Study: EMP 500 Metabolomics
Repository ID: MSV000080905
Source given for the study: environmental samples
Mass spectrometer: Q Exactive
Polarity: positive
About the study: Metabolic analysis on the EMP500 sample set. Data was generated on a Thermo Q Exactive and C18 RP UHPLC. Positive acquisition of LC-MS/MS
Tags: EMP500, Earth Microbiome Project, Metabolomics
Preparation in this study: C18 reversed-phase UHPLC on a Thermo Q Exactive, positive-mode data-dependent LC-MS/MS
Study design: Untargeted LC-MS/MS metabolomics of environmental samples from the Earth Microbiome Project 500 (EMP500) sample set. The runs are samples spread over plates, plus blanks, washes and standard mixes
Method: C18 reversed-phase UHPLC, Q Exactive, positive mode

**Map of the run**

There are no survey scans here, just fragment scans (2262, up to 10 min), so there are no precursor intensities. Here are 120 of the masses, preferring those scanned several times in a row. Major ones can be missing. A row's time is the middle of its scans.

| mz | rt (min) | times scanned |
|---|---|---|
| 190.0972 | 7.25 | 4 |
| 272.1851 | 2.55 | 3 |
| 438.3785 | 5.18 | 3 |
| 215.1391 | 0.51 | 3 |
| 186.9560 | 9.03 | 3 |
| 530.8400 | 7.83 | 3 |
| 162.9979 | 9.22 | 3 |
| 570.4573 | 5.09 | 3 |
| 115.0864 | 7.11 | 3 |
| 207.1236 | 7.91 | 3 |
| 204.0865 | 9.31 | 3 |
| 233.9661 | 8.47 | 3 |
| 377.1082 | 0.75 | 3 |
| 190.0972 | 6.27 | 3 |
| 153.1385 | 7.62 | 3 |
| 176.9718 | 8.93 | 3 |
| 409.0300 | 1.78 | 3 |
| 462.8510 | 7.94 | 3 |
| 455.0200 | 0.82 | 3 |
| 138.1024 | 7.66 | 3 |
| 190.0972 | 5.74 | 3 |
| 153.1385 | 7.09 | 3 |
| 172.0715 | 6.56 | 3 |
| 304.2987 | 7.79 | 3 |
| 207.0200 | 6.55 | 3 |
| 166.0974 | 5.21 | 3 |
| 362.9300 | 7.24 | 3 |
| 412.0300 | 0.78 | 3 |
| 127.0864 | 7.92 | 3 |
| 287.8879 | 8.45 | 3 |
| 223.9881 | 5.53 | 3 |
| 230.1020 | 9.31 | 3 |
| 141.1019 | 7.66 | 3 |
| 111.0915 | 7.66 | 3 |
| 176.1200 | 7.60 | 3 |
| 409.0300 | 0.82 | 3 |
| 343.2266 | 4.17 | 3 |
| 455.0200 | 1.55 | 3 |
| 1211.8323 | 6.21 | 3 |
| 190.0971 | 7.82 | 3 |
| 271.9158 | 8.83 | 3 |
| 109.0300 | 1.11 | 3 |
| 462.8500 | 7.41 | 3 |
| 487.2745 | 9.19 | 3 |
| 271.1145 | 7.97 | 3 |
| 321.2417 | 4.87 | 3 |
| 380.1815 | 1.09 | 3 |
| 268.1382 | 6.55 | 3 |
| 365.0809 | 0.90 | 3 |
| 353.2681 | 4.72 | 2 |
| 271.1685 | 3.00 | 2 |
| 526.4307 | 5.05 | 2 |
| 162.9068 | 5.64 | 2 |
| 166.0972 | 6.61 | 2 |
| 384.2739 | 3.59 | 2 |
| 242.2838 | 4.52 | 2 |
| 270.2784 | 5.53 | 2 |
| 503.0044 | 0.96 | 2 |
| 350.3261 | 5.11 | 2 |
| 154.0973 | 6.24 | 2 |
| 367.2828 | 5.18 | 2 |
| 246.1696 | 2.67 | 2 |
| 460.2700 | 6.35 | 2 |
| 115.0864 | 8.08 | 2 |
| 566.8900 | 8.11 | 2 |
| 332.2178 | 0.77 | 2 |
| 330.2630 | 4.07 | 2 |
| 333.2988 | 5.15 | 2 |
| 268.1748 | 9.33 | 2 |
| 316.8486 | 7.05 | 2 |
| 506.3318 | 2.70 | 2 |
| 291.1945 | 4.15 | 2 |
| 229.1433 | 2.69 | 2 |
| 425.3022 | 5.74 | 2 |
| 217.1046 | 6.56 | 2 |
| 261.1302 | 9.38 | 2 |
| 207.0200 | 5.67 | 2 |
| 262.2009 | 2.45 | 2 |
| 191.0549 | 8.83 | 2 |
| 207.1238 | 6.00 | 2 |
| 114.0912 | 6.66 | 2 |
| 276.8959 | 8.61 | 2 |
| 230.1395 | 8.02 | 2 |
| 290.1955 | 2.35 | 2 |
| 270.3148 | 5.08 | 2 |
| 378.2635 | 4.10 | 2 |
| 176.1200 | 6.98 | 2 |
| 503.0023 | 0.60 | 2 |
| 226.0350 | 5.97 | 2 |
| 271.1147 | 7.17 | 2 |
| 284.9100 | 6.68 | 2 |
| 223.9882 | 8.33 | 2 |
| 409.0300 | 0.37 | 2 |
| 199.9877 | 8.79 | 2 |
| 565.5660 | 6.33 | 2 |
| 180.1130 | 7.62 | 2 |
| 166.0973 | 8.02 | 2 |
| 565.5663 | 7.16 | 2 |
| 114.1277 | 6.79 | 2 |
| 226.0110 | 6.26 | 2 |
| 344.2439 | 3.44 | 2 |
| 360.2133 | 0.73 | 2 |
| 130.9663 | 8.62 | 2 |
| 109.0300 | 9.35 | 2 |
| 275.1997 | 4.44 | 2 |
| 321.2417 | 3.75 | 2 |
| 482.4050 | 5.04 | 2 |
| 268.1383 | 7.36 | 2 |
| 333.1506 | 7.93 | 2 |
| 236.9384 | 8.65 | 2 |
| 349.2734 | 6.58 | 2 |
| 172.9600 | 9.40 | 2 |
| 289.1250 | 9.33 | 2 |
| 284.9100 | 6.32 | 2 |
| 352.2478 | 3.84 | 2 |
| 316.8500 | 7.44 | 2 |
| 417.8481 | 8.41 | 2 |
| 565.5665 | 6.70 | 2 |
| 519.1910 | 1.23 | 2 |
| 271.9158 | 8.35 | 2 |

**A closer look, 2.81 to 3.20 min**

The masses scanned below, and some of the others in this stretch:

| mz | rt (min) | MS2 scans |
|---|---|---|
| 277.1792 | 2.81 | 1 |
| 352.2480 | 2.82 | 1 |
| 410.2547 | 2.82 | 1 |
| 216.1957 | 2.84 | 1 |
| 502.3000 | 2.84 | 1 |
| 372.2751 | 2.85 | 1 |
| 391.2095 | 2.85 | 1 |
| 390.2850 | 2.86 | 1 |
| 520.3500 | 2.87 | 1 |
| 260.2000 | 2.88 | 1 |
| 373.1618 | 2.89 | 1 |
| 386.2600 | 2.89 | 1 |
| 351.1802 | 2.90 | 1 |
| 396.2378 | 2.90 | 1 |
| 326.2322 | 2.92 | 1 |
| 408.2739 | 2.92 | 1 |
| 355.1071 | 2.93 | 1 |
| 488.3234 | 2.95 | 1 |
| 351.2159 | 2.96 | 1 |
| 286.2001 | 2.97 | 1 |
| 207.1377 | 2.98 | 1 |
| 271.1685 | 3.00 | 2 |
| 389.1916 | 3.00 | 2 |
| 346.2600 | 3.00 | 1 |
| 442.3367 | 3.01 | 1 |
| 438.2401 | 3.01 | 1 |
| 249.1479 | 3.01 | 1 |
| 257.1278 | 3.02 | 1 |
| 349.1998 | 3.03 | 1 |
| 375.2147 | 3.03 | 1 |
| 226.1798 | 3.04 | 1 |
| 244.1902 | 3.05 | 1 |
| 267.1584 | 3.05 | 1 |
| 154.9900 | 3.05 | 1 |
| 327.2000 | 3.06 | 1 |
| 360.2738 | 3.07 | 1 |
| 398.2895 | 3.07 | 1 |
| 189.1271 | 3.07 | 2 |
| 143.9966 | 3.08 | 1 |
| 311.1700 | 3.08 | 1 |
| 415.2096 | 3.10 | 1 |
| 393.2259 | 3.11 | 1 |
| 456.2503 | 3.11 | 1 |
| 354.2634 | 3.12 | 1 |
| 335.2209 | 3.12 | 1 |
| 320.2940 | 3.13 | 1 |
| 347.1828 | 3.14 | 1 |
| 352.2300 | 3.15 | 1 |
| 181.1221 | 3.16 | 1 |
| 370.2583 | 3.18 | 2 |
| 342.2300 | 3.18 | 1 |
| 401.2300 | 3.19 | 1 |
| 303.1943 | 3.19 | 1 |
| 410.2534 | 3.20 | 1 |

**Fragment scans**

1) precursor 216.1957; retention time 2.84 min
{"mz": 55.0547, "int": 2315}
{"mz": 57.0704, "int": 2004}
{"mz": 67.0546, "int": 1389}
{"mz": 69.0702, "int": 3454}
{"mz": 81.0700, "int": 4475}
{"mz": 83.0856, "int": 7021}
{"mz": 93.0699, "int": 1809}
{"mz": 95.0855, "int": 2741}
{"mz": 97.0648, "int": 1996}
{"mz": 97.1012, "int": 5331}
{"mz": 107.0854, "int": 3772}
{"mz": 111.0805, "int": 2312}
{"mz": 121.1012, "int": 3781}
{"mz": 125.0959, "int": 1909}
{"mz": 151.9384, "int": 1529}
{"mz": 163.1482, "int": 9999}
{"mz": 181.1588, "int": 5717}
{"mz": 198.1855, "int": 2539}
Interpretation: The ion is C12H26NO2+.
Assigned peaks:
- 198.1855 C12H24NO+
- 181.1588 C12H21O+
- 163.1482 C12H19+
- 121.1012 C9H13+
- 111.0805 C7H11O+
- 107.0854 C8H11+
- 97.1012 C7H13+
- 97.0648 C6H9O+
- 95.0855 C7H11+
- 93.0699 C7H9+
- 83.0856 C6H11+
- 81.0700 C6H9+
- 69.0702 C5H9+
- 67.0546 C5H7+
- 57.0704 C4H9+
- 55.0547 C4H7+

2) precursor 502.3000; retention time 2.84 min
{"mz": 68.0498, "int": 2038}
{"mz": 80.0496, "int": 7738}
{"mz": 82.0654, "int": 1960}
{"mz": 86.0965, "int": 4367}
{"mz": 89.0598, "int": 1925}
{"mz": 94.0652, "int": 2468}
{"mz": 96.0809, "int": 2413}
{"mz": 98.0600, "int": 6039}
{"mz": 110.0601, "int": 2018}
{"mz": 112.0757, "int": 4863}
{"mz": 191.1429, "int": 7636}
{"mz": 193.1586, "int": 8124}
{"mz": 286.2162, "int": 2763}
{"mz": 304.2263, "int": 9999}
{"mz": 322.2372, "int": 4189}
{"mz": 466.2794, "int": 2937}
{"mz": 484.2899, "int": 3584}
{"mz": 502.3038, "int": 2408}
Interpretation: C25H44NO9+; most likely C25H43NO9 as [M+H]+. No structure assigned.
Assigned peaks:
- 502.3038 C25H44NO9+ (precursor)
- 484.2899 C25H42NO8+
- 466.2794 C25H40NO7+
- 322.2372 C19H32NO3+
- 304.2263 C19H30NO2+
- 193.1586 C13H21O+
- 191.1429 C13H19O+
- 112.0757 C6H10NO+
- 110.0601 C6H8NO+
- 98.0600 C5H8NO+
- 96.0809 C6H10N+
- 94.0652 C6H8N+
- 89.0598 C4H9O2+
- 86.0965 C5H12N+
- 82.0654 C5H8N+
- 80.0496 C5H6N+
- 68.0498 C4H6N+

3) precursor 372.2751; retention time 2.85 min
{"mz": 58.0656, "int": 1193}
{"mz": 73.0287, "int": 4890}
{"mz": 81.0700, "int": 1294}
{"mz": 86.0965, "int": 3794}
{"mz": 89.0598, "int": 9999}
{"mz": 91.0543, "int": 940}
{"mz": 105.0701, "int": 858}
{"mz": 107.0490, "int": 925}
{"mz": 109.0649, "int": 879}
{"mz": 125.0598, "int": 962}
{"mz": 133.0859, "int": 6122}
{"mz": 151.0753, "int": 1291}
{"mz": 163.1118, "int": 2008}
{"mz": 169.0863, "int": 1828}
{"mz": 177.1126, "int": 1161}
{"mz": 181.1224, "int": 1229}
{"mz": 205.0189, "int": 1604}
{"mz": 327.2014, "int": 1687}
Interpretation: The ion is C20H38NO5+.
Assigned peaks:
- 181.1224 C11H17O2+
- 169.0863 C9H13O3+
- 163.1118 C11H15O+
- 151.0753 C9H11O2+
- 125.0598 C7H9O2+
- 109.0649 C7H9O+
- 107.0490 C7H7O+
- 105.0701 C8H9+
- 91.0543 C7H7+
- 81.0700 C6H9+
- 73.0287 C3H5O2+

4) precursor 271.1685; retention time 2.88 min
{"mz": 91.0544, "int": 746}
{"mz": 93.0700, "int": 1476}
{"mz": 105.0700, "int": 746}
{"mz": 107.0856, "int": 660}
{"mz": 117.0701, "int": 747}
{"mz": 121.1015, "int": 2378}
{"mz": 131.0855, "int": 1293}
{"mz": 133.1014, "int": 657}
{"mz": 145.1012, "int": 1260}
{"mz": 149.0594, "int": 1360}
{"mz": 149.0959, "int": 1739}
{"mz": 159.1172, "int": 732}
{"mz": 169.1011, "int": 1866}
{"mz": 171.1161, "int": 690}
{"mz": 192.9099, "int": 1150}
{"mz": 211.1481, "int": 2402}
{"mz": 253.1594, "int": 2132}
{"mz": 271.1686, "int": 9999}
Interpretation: The ion is C18H23O2+.
Assigned peaks:
- 271.1686 C18H23O2+ (precursor)
- 253.1594 C18H21O+
- 211.1481 C16H19+
- 171.1161 C13H15+
- 169.1011 C13H13+
- 159.1172 C12H15+
- 149.0959 C10H13O+
- 149.0594 C9H9O2+
- 145.1012 C11H13+
- 133.1014 C10H13+
- 131.0855 C10H11+
- 121.1015 C9H13+
- 117.0701 C9H9+
- 107.0856 C8H11+
- 105.0700 C8H9+
- 93.0700 C7H9+
- 91.0544 C7H7+

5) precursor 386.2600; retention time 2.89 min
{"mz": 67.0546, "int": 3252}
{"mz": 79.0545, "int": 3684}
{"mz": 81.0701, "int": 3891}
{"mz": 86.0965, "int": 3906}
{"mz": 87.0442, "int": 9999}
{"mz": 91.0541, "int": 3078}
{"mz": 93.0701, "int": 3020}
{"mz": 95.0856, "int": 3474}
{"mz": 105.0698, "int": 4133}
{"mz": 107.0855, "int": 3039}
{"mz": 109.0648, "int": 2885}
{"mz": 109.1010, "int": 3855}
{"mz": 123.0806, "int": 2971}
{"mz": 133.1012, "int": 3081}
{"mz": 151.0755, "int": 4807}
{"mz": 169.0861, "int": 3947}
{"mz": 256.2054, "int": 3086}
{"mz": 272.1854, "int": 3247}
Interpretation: By mass alone: 133.1012 C10H13+, 123.0806 C8H11O+, 109.1010 C8H13+, 109.0648 C7H9O+, 107.0855 C8H11+, 105.0698 C8H9+, 95.0856 C7H11+, 93.0701 C7H9+, 91.0541 C7H7+, 87.0442 C4H7O2+, 86.0965 C5H12N+, 81.0701 C6H9+, 79.0545 C6H7+, 67.0546 C5H7+. No formula scored well. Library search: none.

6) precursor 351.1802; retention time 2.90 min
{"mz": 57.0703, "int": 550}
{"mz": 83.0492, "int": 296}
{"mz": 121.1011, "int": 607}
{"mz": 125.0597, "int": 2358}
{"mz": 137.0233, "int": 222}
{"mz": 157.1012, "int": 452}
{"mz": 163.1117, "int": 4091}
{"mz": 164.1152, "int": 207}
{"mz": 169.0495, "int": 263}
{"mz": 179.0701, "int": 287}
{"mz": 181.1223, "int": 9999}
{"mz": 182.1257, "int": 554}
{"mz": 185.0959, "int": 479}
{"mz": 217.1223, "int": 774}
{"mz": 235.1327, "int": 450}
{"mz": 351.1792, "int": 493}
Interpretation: Best ion formula, uncertain: C19H27O6+.
Assigned peaks:
- 351.1792 C19H27O6+ (precursor)
- 235.1327 C14H19O3+
- 217.1223 C14H17O2+
- 185.0959 C13H13O+
- 181.1223 C11H17O2+
- 163.1117 C11H15O+
- 157.1012 C12H13+
- 125.0597 C7H9O2+
- 121.1011 C9H13+
- 57.0703 C4H9+

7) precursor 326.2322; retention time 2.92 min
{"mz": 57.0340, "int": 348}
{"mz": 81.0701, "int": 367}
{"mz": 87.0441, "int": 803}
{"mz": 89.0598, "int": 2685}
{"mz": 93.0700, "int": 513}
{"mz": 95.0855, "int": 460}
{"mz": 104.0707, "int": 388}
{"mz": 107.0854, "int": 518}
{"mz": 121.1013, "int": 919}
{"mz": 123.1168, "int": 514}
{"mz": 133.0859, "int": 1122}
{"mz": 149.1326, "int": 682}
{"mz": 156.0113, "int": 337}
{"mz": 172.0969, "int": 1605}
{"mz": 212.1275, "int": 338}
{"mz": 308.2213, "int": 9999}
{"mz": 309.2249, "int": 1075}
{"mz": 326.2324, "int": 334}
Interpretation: The ion is C18H32NO4+.
Assigned peaks:
- 326.2324 C18H32NO4+ (precursor)
- 308.2213 C18H30NO3+
- 172.0969 C8H14NO3+
- 149.1326 C11H17+
- 123.1168 C9H15+
- 121.1013 C9H13+
- 107.0854 C8H11+
- 95.0855 C7H11+
- 93.0700 C7H9+
- 87.0441 C4H7O2+

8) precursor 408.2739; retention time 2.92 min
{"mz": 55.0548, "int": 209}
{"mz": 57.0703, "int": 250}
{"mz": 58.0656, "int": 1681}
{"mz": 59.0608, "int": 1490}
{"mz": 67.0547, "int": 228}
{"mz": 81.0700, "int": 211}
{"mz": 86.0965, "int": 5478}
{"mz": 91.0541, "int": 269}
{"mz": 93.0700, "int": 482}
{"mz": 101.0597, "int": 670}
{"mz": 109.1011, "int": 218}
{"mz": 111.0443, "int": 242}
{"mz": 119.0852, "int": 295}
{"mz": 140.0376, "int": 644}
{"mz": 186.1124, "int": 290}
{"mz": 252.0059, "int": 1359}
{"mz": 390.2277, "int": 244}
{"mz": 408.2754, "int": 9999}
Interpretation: Best ion formula, uncertain: C23H38NO5+. A better scan would help confirm this.
Assigned peaks:
- 408.2754 C23H38NO5+ (precursor)
- 186.1124 C9H16NO3+
- 119.0852 C9H11+
- 111.0443 C6H7O2+
- 101.0597 C5H9O2+
- 93.0700 C7H9+
- 91.0541 C7H7+
- 86.0965 C5H12N+
- 67.0547 C5H7+
- 58.0656 C3H8N+
- 57.0703 C4H9+

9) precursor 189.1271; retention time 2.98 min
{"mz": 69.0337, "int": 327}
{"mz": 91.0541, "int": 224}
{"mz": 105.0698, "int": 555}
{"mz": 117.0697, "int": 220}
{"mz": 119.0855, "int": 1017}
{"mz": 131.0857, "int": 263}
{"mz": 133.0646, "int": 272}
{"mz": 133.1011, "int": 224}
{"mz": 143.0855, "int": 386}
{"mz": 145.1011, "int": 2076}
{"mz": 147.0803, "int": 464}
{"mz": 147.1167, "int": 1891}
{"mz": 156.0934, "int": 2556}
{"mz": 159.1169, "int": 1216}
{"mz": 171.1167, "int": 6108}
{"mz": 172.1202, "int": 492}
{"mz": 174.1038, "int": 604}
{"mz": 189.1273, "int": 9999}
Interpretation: The ion is C13H17O+.
Assigned peaks:
- 189.1273 C13H17O+ (precursor)
- 171.1167 C13H15+
- 159.1169 C12H15+
- 156.0934 C12H12+•
- 147.1167 C11H15+
- 147.0803 C10H11O+
- 145.1011 C11H13+
- 143.0855 C11H11+
- 133.0646 C9H9O+
- 131.0857 C10H11+
- 119.0855 C9H11+
- 105.0698 C8H9+
- 69.0337 C4H5O+

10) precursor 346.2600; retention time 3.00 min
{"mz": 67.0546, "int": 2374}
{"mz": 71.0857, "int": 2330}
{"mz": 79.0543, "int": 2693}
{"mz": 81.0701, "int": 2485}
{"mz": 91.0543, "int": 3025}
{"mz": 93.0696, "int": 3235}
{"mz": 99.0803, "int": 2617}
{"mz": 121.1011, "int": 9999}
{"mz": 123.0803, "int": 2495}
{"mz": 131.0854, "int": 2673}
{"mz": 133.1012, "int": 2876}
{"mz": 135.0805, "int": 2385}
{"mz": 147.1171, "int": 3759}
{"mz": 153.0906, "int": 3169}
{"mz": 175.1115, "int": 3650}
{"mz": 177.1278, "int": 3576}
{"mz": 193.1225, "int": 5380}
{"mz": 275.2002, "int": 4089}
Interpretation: C18H36NO5+; most likely C18H32O5 as [M+NH4]+. No structure assigned.
Assigned peaks:
- 275.2002 C18H27O2+
- 177.1278 C12H17O+
- 175.1115 C12H15O+
- 153.0906 C9H13O2+
- 147.1171 C11H15+
- 135.0805 C9H11O+
- 133.1012 C10H13+
- 131.0854 C10H11+
- 123.0803 C8H11O+
- 121.1011 C9H13+
- 99.0803 C6H11O+
- 93.0696 C7H9+
- 91.0543 C7H7+
- 81.0701 C6H9+
- 79.0543 C6H7+
- 71.0857 C5H11+
- 67.0546 C5H7+

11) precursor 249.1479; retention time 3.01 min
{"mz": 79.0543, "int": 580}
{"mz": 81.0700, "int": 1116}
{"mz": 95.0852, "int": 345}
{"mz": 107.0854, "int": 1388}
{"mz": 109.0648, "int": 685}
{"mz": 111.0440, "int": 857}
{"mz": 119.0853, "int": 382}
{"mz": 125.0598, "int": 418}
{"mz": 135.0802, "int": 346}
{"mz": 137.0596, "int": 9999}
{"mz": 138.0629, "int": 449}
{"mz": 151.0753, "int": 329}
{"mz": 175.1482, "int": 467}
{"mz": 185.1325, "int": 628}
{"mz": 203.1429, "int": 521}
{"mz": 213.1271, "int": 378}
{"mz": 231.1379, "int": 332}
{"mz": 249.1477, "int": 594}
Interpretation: C15H21O3+; most likely C15H20O3 as [M+H]+. No structure assigned.
Assigned peaks:
- 249.1477 C15H21O3+ (precursor)
- 203.1429 C14H19O+
- 185.1325 C14H17+
- 175.1482 C13H19+
- 137.0596 C8H9O2+
- 125.0598 C7H9O2+
- 111.0440 C6H7O2+
- 109.0648 C7H9O+
- 107.0854 C8H11+
- 81.0700 C6H9+
- 79.0543 C6H7+

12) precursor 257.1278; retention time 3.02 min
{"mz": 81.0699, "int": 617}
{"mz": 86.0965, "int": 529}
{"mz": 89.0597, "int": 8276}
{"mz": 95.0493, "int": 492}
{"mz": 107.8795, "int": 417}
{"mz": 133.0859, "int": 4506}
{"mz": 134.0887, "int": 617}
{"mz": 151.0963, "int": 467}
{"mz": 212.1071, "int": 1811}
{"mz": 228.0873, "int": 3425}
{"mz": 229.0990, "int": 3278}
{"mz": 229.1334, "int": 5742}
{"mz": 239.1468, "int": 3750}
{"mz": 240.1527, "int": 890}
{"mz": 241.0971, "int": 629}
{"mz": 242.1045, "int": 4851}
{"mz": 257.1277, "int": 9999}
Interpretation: The ion is C15H17N2O2+.
Assigned peaks:
- 257.1277 C15H17N2O2+ (precursor)
- 242.1045 C14H14N2O2+•
- 241.0971 C14H13N2O2+
- 229.1334 C14H17N2O+
- 212.1071 C14H14NO+
- 95.0493 C6H7O+
- 86.0965 C5H12N+
- 81.0699 C6H9+

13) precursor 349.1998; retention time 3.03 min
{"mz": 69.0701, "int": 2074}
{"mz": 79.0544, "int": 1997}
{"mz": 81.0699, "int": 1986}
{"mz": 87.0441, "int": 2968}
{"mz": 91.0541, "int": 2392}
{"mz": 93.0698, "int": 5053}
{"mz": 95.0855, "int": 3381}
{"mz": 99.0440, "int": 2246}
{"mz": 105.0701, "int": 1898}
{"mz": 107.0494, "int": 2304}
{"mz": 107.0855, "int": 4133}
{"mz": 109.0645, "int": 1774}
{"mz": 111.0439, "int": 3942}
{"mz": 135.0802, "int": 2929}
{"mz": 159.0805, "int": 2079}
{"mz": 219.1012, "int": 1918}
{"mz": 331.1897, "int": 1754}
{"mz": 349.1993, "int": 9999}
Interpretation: [M+H]+ of C20H28O5; best candidate, uncertain: CCC=CCC1C(=O)C=CC1(CCCCC1CCC(=O)O1)OC(C)=O.
Assigned peaks:
- 349.1993 C20H29O5+ (precursor)
- 331.1897 C20H27O4+
- 219.1012 C13H15O3+
- 159.0805 C11H11O+
- 135.0802 C9H11O+
- 111.0439 C6H7O2+
- 109.0645 C7H9O+
- 107.0855 C8H11+
- 107.0494 C7H7O+
- 105.0701 C8H9+
- 99.0440 C5H7O2+
- 95.0855 C7H11+
- 93.0698 C7H9+
- 91.0541 C7H7+
- 87.0441 C4H7O2+
- 81.0699 C6H9+
- 79.0544 C6H7+
- 69.0701 C5H9+
Possible structures for C20H28O5 [M+H]+ (probability):
- CCC=CCC1C(=O)C=CC1(CCCCC1CCC(=O)O1)OC(C)=O, p=0.52
- other, p=0.48

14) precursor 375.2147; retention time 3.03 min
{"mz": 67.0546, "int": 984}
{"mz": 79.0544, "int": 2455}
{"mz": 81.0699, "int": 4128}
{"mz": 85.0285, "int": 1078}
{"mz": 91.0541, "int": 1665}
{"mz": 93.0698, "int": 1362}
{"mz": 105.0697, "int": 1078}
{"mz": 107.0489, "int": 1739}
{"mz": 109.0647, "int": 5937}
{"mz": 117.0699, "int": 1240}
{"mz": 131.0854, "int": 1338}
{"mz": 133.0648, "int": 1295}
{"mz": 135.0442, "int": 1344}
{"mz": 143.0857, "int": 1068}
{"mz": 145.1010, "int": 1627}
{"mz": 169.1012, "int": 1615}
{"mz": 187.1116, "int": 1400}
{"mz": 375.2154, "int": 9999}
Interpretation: The ion is C22H31O5+.
Assigned peaks:
- 375.2154 C22H31O5+ (precursor)
- 187.1116 C13H15O+
- 169.1012 C13H13+
- 145.1010 C11H13+
- 143.0857 C11H11+
- 135.0442 C8H7O2+
- 133.0648 C9H9O+
- 131.0854 C10H11+
- 117.0699 C9H9+
- 109.0647 C7H9O+
- 107.0489 C7H7O+
- 105.0697 C8H9+
- 93.0698 C7H9+
- 91.0541 C7H7+
- 85.0285 C4H5O2+
- 81.0699 C6H9+
- 79.0544 C6H7+
- 67.0546 C5H7+

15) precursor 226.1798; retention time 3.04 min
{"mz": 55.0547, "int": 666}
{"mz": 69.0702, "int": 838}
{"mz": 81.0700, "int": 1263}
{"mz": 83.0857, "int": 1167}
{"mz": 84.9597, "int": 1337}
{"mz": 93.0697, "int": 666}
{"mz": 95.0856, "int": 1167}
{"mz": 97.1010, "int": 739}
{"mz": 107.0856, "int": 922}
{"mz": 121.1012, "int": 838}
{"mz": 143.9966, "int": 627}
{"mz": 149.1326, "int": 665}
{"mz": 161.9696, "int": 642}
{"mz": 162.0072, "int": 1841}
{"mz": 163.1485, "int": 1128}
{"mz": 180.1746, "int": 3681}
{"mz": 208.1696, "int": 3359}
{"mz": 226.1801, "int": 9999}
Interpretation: The ion is C13H24NO2+.
Assigned peaks:
- 226.1801 C13H24NO2+ (precursor)
- 208.1696 C13H22NO+
- 180.1746 C12H22N+
- 163.1485 C12H19+
- 149.1326 C11H17+
- 121.1012 C9H13+
- 107.0856 C8H11+
- 97.1010 C7H13+
- 95.0856 C7H11+
- 93.0697 C7H9+
- 83.0857 C6H11+
- 81.0700 C6H9+
- 69.0702 C5H9+
- 55.0547 C4H7+

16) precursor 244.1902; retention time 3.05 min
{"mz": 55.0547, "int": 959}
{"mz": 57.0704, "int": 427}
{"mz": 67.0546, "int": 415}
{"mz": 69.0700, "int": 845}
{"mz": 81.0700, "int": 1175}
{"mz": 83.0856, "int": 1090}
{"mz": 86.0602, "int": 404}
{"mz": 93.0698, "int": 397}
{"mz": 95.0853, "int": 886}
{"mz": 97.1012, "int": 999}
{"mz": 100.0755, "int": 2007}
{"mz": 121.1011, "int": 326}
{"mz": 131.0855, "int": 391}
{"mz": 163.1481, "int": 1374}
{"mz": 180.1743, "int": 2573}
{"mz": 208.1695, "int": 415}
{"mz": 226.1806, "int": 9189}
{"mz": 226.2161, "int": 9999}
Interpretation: C13H26NO3+; most likely C13H25NO3 as [M+H]+. No structure assigned.
Assigned peaks:
- 226.1806 C13H24NO2+
- 208.1695 C13H22NO+
- 180.1743 C12H22N+
- 163.1481 C12H19+
- 100.0755 C5H10NO+
- 97.1012 C7H13+
- 95.0853 C7H11+
- 86.0602 C4H8NO+
- 83.0856 C6H11+
- 81.0700 C6H9+
- 69.0700 C5H9+
- 67.0546 C5H7+
- 57.0704 C4H9+
- 55.0547 C4H7+
Possible structures for C13H25NO3 [M+H]+ (probability):
- 13-amino-13-oxotridecanoic acid, NC(=O)CCCCCCCCCCCC(=O)O (in silico), p=0.09
- N-Undecanoylglycine, CCCCCCCCCCC(=O)NCC(=O)O, p=0.05
- other, p=0.86

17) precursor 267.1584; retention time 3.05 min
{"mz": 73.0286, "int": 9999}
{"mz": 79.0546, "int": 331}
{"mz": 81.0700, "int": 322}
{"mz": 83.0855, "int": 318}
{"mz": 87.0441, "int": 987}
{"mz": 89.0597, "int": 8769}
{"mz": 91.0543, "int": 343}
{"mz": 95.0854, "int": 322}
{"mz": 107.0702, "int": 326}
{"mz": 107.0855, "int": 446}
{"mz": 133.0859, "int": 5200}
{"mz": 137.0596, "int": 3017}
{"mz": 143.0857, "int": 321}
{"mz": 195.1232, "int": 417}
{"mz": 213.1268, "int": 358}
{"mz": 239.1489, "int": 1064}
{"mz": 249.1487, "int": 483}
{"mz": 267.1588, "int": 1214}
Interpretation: Best ion formula, uncertain: C15H23O4+.
Assigned peaks:
- 267.1588 C15H23O4+ (precursor)
- 249.1487 C15H21O3+
- 137.0596 C8H9O2+
- 107.0855 C8H11+
- 87.0441 C4H7O2+
- 73.0286 C3H5O2+

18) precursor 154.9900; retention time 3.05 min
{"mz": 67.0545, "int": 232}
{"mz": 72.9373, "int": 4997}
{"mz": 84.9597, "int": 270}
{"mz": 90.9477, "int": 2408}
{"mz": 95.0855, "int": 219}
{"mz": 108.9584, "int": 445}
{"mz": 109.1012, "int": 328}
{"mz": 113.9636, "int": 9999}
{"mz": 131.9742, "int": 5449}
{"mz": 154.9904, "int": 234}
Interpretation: Reads as inorganic or metal-containing ion.

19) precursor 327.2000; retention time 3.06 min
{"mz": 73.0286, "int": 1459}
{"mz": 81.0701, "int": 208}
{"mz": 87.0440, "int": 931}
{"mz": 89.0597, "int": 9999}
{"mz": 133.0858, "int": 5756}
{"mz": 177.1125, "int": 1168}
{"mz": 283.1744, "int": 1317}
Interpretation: Likely heptaethylene glycol, OCCOCCOCCOCCOCCOCCOCCO (C14H30O8, [M+H]+). Class: Organooxygen compounds.
Assigned peaks:
- 283.1744 C12H27O7+
- 177.1125 C8H17O4+ (*CCOCCOCCOCCO)
- 133.0858 C6H13O3+ (*CCOCCOCCO)
- 89.0597 C4H9O2+ (*CCOCCO)
- 87.0440 C4H7O2+
- 73.0286 C3H5O2+
Possible structures for C14H30O8 [M+H]+ (probability):
- heptaethylene glycol, OCCOCCOCCOCCOCCOCCOCCO, p=0.74
- other, p=0.26

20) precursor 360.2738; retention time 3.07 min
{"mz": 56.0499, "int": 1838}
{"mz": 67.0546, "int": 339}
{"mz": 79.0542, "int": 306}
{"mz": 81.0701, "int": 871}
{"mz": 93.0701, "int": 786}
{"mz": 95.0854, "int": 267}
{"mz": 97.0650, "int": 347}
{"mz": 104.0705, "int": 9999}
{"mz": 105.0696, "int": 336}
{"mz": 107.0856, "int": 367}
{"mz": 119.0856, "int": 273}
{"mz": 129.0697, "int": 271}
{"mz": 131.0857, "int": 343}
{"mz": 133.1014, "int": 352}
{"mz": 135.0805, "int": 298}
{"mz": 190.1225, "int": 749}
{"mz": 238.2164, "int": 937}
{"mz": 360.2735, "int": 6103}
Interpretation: Best ion formula, uncertain: C19H38NO5+.
Assigned peaks:
- 360.2735 C19H38NO5+ (precursor)
- 238.2164 C15H28NO+
- 190.1225 C12H16NO+
- 104.0705 C4H10NO2+
- 93.0701 C7H9+
- 81.0701 C6H9+
- 56.0499 C3H6N+

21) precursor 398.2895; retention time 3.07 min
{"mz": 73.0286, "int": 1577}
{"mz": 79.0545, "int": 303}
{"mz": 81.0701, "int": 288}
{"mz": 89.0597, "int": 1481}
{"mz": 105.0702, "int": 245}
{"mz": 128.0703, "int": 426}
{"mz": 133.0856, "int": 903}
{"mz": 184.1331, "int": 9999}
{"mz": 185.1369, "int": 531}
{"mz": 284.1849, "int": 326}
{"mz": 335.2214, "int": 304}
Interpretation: The ion is C22H40NO5+. A better scan would help confirm this.
Assigned peaks:
- 184.1331 C10H18NO2+
- 128.0703 C6H10NO2+
- 73.0286 C3H5O2+

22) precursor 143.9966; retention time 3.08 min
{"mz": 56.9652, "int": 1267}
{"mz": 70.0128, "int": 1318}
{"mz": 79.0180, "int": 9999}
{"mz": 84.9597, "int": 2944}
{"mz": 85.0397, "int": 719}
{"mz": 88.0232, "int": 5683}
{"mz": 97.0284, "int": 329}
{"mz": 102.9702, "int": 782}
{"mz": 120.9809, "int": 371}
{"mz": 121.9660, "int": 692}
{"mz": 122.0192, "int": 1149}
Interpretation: By mass alone: 79.0180 C5H3O+. No formula scored well. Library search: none.

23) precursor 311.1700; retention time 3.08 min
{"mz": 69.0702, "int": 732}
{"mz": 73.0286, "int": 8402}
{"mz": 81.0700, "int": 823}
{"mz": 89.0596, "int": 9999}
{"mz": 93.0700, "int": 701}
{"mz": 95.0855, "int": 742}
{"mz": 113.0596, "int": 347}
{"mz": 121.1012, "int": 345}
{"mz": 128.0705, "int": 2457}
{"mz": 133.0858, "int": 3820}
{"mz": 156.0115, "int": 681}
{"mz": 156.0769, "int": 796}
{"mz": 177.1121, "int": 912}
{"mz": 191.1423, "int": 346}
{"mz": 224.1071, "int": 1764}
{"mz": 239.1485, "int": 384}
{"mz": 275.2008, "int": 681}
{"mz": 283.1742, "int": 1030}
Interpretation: C13H27O8+; most likely C13H26O8 as [M+H]+. No structure assigned. Class: Carboxylic acids and derivatives.
Assigned peaks:
- 283.1742 C12H27O7+
- 177.1121 C8H17O4+
- 133.0858 C6H13O3+
- 95.0855 C7H11+
- 93.0700 C7H9+
- 89.0596 C4H9O2+
- 81.0700 C6H9+
- 73.0286 C3H5O2+
- 69.0702 C5H9+
Possible structures for C13H26O8 [M+H]+ (probability):
- O=COCCOCCOCCOCCOCCOCCO, p=0.55
- O=C(O)CCOCCOCCOCCOCCOCCO, p=0.03
- other, p=0.42

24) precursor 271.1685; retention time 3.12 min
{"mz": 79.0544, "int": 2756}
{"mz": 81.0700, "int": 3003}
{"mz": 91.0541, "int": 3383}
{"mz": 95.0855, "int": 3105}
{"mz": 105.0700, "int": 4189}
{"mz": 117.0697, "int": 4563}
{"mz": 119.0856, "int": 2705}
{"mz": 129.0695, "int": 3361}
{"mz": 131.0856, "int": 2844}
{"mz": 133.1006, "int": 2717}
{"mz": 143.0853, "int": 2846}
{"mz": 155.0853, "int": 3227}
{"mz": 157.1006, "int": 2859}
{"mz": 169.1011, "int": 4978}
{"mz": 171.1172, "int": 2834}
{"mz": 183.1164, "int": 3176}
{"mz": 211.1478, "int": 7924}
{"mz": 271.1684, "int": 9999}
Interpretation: The ion is C18H23O2+.
Assigned peaks:
- 271.1684 C18H23O2+ (precursor)
- 211.1478 C16H19+
- 183.1164 C14H15+
- 171.1172 C13H15+
- 169.1011 C13H13+
- 157.1006 C12H13+
- 155.0853 C12H11+
- 143.0853 C11H11+
- 133.1006 C10H13+
- 131.0856 C10H11+
- 129.0695 C10H9+
- 119.0856 C9H11+
- 117.0697 C9H9+
- 105.0700 C8H9+
- 95.0855 C7H11+
- 91.0541 C7H7+
- 81.0700 C6H9+
- 79.0544 C6H7+

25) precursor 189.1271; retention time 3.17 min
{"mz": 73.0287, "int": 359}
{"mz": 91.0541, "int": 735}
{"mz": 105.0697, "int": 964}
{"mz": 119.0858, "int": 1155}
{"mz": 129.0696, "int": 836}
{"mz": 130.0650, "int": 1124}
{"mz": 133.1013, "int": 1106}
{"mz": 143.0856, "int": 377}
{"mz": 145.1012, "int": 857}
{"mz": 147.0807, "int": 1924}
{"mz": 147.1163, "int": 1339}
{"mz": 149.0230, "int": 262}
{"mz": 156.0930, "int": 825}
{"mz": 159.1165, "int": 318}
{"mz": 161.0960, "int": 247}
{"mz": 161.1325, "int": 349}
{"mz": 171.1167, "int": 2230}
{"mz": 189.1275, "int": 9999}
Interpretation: The ion is C13H17O+.
Assigned peaks:
- 189.1275 C13H17O+ (precursor)
- 171.1167 C13H15+
- 161.1325 C12H17+
- 161.0960 C11H13O+
- 159.1165 C12H15+
- 156.0930 C12H12+•
- 147.1163 C11H15+
- 147.0807 C10H11O+
- 145.1012 C11H13+
- 143.0856 C11H11+
- 133.1013 C10H13+
- 129.0696 C10H9+
- 119.0858 C9H11+
- 105.0697 C8H9+
- 91.0541 C7H7+

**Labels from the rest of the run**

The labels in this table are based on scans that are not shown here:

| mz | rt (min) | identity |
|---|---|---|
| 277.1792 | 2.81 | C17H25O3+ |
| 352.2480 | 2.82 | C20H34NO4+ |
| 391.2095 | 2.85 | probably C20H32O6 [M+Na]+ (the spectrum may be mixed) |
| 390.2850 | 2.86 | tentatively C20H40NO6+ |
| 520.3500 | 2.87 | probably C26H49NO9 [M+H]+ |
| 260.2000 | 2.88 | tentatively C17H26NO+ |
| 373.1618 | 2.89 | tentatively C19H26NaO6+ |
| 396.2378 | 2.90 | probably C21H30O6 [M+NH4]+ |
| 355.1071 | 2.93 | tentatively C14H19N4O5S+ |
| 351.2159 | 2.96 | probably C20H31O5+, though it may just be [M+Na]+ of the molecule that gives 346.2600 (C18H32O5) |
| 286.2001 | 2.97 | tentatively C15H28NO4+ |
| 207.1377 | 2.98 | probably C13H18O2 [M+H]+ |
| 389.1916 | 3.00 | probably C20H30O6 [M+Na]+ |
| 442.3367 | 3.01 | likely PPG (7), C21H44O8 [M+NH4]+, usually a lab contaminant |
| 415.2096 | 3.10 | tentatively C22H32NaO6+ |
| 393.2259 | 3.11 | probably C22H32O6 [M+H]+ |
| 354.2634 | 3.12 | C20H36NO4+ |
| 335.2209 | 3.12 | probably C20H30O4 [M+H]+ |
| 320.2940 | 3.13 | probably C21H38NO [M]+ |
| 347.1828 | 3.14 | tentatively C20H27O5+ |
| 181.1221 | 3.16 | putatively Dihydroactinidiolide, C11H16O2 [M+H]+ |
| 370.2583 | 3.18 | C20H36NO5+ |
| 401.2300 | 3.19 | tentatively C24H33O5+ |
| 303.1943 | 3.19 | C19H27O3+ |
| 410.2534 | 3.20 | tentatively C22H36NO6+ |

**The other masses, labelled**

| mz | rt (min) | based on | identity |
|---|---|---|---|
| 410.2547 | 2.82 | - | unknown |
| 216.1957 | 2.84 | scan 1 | C12H26NO2+ |
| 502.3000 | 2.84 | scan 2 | probably C25H43NO9 [M+H]+ |
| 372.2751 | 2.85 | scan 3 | C20H38NO5+ |
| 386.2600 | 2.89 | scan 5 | unknown |
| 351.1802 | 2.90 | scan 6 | tentatively C19H27O6+ |
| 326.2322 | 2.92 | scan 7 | C18H32NO4+ |
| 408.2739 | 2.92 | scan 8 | tentatively C23H38NO5+ |
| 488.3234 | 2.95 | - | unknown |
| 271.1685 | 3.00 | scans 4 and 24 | C18H23O2+ |
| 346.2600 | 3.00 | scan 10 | probably C18H32O5 [M+NH4]+ |
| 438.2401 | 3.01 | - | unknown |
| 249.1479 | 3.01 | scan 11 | probably C15H20O3 [M+H]+ |
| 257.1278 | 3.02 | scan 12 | C15H17N2O2+ |
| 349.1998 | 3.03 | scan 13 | tentatively CCC=CCC1C(=O)C=CC1(CCCCC1CCC(=O)O1)OC(C)=O, C20H28O5 [M+H]+ |
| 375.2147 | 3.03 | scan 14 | C22H31O5+ |
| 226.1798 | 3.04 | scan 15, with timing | probably [M+H-H2O]+ of the molecule that gives 244.1902 (C13H25NO3) |
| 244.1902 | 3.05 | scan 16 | probably C13H25NO3 [M+H]+ |
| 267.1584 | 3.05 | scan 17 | tentatively C15H23O4+ |
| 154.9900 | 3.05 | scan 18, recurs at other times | probably an inorganic or metal-containing ion (perhaps background, or a peak's tail) |
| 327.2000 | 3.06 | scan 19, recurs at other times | likely heptaethylene glycol, C14H30O8 [M+H]+, usually a lab contaminant (perhaps background, or a peak's tail) |
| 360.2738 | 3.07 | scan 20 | tentatively C19H38NO5+ |
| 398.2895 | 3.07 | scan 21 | probably C22H40NO5+ |
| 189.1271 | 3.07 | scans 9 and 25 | C13H17O+ |
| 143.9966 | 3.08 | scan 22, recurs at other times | unknown (perhaps background, or a peak's tail) |
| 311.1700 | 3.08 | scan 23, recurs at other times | probably C13H26O8 [M+H]+ (perhaps background, or a peak's tail) |
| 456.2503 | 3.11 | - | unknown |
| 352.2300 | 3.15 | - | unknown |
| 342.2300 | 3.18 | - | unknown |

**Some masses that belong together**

- At 3.05 min, 2 masses probably come from one molecule, C13H25NO3: 244.1902 [M+H]+ and 226.1798 [M+H-H2O]+.